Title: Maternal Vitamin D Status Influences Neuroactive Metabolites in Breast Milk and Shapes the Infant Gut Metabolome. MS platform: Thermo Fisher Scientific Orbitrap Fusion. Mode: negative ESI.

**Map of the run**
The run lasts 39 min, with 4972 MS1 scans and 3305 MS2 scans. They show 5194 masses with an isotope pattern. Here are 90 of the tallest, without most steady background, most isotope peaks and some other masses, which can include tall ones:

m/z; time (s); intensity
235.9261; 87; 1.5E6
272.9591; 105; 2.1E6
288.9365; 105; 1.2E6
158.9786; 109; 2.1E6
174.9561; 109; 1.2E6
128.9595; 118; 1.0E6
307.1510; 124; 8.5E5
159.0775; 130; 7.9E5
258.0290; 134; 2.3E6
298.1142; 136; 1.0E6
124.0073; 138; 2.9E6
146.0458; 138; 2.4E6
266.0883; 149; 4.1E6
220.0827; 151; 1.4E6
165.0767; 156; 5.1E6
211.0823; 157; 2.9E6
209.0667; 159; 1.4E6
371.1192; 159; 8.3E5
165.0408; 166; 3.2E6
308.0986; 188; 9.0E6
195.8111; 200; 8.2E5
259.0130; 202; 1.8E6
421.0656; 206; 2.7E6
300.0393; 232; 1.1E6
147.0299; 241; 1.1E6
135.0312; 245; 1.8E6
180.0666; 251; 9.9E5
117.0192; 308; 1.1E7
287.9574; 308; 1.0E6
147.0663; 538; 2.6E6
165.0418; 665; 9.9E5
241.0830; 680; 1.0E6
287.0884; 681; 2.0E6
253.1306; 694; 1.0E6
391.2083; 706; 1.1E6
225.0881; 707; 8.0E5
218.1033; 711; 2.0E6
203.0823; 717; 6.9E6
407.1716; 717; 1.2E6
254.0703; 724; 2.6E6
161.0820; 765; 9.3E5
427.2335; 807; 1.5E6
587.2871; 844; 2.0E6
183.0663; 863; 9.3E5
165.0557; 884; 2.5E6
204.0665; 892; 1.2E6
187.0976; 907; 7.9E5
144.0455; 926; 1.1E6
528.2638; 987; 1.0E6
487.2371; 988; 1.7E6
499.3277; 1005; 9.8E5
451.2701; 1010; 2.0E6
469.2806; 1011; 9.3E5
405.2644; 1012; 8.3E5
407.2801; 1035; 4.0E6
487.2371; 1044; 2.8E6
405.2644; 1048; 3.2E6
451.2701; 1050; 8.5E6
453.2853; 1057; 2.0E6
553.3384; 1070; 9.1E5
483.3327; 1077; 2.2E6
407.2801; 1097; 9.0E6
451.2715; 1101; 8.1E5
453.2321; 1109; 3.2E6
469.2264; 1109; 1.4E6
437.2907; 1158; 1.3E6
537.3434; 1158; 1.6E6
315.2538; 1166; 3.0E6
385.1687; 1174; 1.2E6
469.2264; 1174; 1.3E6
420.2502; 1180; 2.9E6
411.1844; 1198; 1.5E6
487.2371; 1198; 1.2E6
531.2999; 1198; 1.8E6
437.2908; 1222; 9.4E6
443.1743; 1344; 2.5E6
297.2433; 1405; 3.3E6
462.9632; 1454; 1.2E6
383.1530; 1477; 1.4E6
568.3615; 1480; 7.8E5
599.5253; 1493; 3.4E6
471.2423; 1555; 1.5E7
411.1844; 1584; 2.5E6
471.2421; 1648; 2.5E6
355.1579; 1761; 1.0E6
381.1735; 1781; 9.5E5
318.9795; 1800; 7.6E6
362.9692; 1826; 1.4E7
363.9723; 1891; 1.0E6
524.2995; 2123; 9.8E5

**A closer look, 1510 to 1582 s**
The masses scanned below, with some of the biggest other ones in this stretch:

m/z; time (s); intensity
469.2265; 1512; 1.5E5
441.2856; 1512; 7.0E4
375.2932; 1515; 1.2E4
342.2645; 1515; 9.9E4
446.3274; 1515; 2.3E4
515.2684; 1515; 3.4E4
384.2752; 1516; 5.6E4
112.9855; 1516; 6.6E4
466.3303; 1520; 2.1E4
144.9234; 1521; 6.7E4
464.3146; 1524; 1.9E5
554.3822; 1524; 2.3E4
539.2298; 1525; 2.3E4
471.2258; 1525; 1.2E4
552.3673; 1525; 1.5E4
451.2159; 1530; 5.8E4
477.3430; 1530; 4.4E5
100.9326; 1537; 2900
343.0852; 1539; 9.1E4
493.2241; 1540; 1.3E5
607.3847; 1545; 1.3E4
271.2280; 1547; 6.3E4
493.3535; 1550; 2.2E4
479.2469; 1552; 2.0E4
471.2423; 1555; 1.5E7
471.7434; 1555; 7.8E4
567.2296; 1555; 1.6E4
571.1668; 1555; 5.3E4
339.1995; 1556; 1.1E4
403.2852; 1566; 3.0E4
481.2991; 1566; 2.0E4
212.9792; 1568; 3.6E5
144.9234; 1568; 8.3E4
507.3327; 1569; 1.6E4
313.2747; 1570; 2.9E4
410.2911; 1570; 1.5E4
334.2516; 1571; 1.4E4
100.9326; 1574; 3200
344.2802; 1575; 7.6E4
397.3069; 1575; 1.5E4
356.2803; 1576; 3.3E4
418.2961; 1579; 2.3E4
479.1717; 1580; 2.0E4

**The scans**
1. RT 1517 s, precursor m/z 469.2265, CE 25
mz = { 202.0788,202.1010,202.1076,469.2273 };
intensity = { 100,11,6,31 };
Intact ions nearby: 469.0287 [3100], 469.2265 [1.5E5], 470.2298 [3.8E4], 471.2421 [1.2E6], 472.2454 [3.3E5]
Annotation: Probably not a sample metabolite as such: magnesium adduct ion, MgC18H36N3O8Na-.

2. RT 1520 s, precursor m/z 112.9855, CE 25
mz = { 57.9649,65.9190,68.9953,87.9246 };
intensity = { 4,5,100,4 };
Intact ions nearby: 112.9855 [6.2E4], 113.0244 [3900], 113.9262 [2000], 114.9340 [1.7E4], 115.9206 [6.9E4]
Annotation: [M-H]- of C2HF3O2; best candidate, uncertain: Trifluoroacetic acid, O=C(O)C(F)(F)F. Class: Carboxylic acids and derivatives.
Chance of each structure for C2HF3O2 [M-H]-: Trifluoroacetic acid, O=C(O)C(F)(F)F, p=64%; 2,2-difluoro-2-hydroxyacetyl fluoride, O=C(F)C(O)(F)F, p=7%; 3,3,4-trifluorodioxetane, FC1OOC1(F)F, p=4%; something else, p=25%
Peak formulas, by exact mass: 68.9953: CF3-

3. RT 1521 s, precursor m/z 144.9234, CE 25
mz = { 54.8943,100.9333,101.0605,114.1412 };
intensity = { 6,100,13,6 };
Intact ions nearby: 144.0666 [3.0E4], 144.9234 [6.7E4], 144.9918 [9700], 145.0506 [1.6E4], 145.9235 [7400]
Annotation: Likely inorganic or metal-containing ion.

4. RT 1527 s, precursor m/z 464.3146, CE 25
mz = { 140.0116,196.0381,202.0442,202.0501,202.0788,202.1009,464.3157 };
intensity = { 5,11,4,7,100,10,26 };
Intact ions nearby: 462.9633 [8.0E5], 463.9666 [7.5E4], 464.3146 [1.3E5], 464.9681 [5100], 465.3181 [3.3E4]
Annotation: C23H47NO6P- fits the precursor's mass; [M-H]- of C23H48NO6P. Structure not assigned.
Peak formulas, by exact mass: 140.0116: C2H7NO4P-; 196.0381: C5H11NO5P-; 464.3157: C23H47NO6P- precursor

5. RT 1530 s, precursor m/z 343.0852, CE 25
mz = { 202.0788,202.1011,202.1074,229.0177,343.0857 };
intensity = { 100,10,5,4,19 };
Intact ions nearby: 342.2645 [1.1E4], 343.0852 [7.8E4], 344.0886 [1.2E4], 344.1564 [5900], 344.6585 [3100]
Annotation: Formula candidates: C14H14F3N4OS- 0.09.

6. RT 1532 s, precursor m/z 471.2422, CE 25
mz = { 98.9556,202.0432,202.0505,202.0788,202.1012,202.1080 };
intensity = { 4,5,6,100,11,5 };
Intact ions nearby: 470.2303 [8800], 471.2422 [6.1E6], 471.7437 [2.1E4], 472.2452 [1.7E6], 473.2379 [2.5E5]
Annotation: Tentative composition C24H39O7S-.
Chance of each structure for C24H40O7S [M-H]-: Chenodeoxycholic acid sulfate, CC(CCC(=O)O)C1CCC2C3C(OS(=O)(=O)O)CC4CC(O)CCC4(C)C3CCC12C, p=8%; deoxycholic acid 12-sulfate, CC(CCC(=O)O)C1CCC2C3CCC4CC(O)CCC4(C)C3CC(OS(=O)(=O)O)C12C, p=7%; deoxycholic acid sulfate, CC(CCC(=O)OS(=O)(=O)O)C1CCC2C3C(O)CC4CCCCC4(C)C3CC(O)C12C, p=5%; CC(CCC(=O)O)C1CCC2C3CCC4CC(OS(=O)(=O)O)CCC4(C)C3CC(O)C12C, p=3%; something else, p=77%

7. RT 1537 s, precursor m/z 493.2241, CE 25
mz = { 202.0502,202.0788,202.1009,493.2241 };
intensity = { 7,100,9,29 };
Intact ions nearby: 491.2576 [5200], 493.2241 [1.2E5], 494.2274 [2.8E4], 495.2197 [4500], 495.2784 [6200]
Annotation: No confident match or formula.

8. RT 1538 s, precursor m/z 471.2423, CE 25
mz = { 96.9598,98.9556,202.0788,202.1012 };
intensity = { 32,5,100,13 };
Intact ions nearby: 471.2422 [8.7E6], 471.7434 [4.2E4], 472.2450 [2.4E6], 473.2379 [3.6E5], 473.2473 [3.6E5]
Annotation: Tentative composition C24H39O7S-.
Chance of each structure for C24H40O7S [M-H]-: Chenodeoxycholic acid sulfate, CC(CCC(=O)O)C1CCC2C3C(OS(=O)(=O)O)CC4CC(O)CCC4(C)C3CCC12C, p=8%; deoxycholic acid 12-sulfate, CC(CCC(=O)O)C1CCC2C3CCC4CC(O)CCC4(C)C3CC(OS(=O)(=O)O)C12C, p=7%; deoxycholic acid sulfate, CC(CCC(=O)OS(=O)(=O)O)C1CCC2C3C(O)CC4CCCCC4(C)C3CC(O)C12C, p=5%; CC(CCC(=O)O)C1CCC2C3CCC4CC(OS(=O)(=O)O)CCC4(C)C3CC(O)C12C, p=3%; something else, p=77%
Peak formulas, by exact mass: 96.9598: HO4S-

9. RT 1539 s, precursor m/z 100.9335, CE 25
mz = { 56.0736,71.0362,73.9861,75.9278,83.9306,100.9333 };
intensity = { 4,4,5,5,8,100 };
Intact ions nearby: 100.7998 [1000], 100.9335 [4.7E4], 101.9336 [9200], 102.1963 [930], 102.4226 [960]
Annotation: Likely inorganic or metal-containing ion.

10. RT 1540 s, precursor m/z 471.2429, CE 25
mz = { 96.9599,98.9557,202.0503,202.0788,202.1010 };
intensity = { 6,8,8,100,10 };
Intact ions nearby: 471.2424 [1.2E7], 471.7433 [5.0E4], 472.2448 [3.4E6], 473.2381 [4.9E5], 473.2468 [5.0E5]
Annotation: Tentative composition C24H39O7S-.
Chance of each structure for C24H40O7S [M-H]-: Chenodeoxycholic acid sulfate, CC(CCC(=O)O)C1CCC2C3C(OS(=O)(=O)O)CC4CC(O)CCC4(C)C3CCC12C, p=8%; deoxycholic acid 12-sulfate, CC(CCC(=O)O)C1CCC2C3CCC4CC(O)CCC4(C)C3CC(OS(=O)(=O)O)C12C, p=7%; deoxycholic acid sulfate, CC(CCC(=O)OS(=O)(=O)O)C1CCC2C3C(O)CC4CCCCC4(C)C3CC(O)C12C, p=5%; CC(CCC(=O)O)C1CCC2C3CCC4CC(OS(=O)(=O)O)CCC4(C)C3CC(O)C12C, p=3%; something else, p=77%
Peak formulas, by exact mass: 96.9599: HO4S-

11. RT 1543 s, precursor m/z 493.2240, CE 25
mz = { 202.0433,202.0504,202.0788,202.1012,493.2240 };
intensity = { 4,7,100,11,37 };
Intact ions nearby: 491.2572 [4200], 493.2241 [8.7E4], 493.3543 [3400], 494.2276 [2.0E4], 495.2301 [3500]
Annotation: Unassigned.

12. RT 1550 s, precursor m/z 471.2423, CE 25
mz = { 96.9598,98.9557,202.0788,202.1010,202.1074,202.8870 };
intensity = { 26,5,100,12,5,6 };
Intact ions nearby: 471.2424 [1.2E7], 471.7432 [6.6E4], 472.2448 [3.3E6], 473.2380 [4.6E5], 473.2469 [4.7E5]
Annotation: Tentative composition C24H39O7S-.
Chance of each structure for C24H40O7S [M-H]-: Chenodeoxycholic acid sulfate, CC(CCC(=O)O)C1CCC2C3C(OS(=O)(=O)O)CC4CC(O)CCC4(C)C3CCC12C, p=8%; deoxycholic acid 12-sulfate, CC(CCC(=O)O)C1CCC2C3CCC4CC(O)CCC4(C)C3CC(OS(=O)(=O)O)C12C, p=7%; deoxycholic acid sulfate, CC(CCC(=O)OS(=O)(=O)O)C1CCC2C3C(O)CC4CCCCC4(C)C3CC(O)C12C, p=5%; CC(CCC(=O)O)C1CCC2C3CCC4CC(OS(=O)(=O)O)CCC4(C)C3CC(O)C12C, p=3%; something else, p=77%
Peak formulas, by exact mass: 96.9598: HO4S-

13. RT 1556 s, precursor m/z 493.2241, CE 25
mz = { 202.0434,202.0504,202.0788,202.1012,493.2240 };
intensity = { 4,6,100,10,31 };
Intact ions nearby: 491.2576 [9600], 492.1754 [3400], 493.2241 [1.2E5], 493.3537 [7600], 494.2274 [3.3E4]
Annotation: Unassigned.

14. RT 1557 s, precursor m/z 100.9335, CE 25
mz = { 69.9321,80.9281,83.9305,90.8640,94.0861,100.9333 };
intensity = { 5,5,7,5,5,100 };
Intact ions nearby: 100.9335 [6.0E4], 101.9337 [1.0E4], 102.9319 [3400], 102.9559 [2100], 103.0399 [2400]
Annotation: Likely inorganic or metal-containing ion.

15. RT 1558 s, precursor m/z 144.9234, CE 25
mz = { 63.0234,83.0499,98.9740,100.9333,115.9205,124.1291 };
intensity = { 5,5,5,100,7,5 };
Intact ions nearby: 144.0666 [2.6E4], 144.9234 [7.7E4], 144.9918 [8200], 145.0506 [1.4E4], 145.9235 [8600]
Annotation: Likely inorganic or metal-containing ion.

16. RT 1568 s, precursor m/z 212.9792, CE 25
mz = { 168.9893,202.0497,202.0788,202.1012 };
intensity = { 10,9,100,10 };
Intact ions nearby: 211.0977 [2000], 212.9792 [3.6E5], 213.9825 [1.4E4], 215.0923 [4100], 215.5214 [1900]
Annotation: Composition C4F7O2-; not identified further. Some main peaks are unassigned, so the spectrum may be mixed.

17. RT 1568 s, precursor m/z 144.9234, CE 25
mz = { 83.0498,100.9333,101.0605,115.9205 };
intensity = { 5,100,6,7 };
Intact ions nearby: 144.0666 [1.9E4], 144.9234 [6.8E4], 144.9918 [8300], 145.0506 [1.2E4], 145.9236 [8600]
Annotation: Likely inorganic or metal-containing ion.

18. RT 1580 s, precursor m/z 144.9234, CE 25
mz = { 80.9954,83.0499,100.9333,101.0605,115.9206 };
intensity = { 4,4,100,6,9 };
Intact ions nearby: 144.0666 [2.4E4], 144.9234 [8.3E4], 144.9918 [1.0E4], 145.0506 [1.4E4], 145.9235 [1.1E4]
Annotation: Probably not a sample metabolite as such: iron adduct ion, FeC2HO4-.

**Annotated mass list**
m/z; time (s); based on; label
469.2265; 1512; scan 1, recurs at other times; probably a magnesium adduct ion (perhaps background, or a peak's tail)
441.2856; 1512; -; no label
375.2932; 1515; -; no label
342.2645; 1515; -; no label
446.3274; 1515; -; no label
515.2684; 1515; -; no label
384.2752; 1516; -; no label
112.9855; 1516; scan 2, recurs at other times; tentatively Trifluoroacetic acid, C2HF3O2 [M-H]-, usually a lab contaminant (perhaps background, or a peak's tail)
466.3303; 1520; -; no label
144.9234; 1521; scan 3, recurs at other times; probably an inorganic or metal-containing ion (perhaps background, or a peak's tail)
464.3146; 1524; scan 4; probably C23H48NO6P [M-H]-
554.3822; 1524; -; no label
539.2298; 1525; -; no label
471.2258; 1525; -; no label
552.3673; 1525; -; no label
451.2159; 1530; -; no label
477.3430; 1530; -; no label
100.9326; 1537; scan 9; probably an inorganic or metal-containing ion
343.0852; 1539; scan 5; no label
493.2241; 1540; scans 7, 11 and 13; no label
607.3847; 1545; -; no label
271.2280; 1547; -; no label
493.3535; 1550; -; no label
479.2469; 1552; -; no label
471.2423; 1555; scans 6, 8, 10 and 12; tentatively C24H39O7S-
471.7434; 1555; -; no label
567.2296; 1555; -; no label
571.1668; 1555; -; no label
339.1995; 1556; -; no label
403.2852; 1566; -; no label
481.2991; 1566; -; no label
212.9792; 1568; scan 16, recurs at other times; probably C4F7O2- (the spectrum may be mixed) (perhaps background, or a peak's tail)
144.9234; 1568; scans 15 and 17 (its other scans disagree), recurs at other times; probably an inorganic or metal-containing ion (perhaps background, or a peak's tail)
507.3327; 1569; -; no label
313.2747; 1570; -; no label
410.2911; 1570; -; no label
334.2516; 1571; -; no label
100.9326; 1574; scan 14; probably an inorganic or metal-containing ion
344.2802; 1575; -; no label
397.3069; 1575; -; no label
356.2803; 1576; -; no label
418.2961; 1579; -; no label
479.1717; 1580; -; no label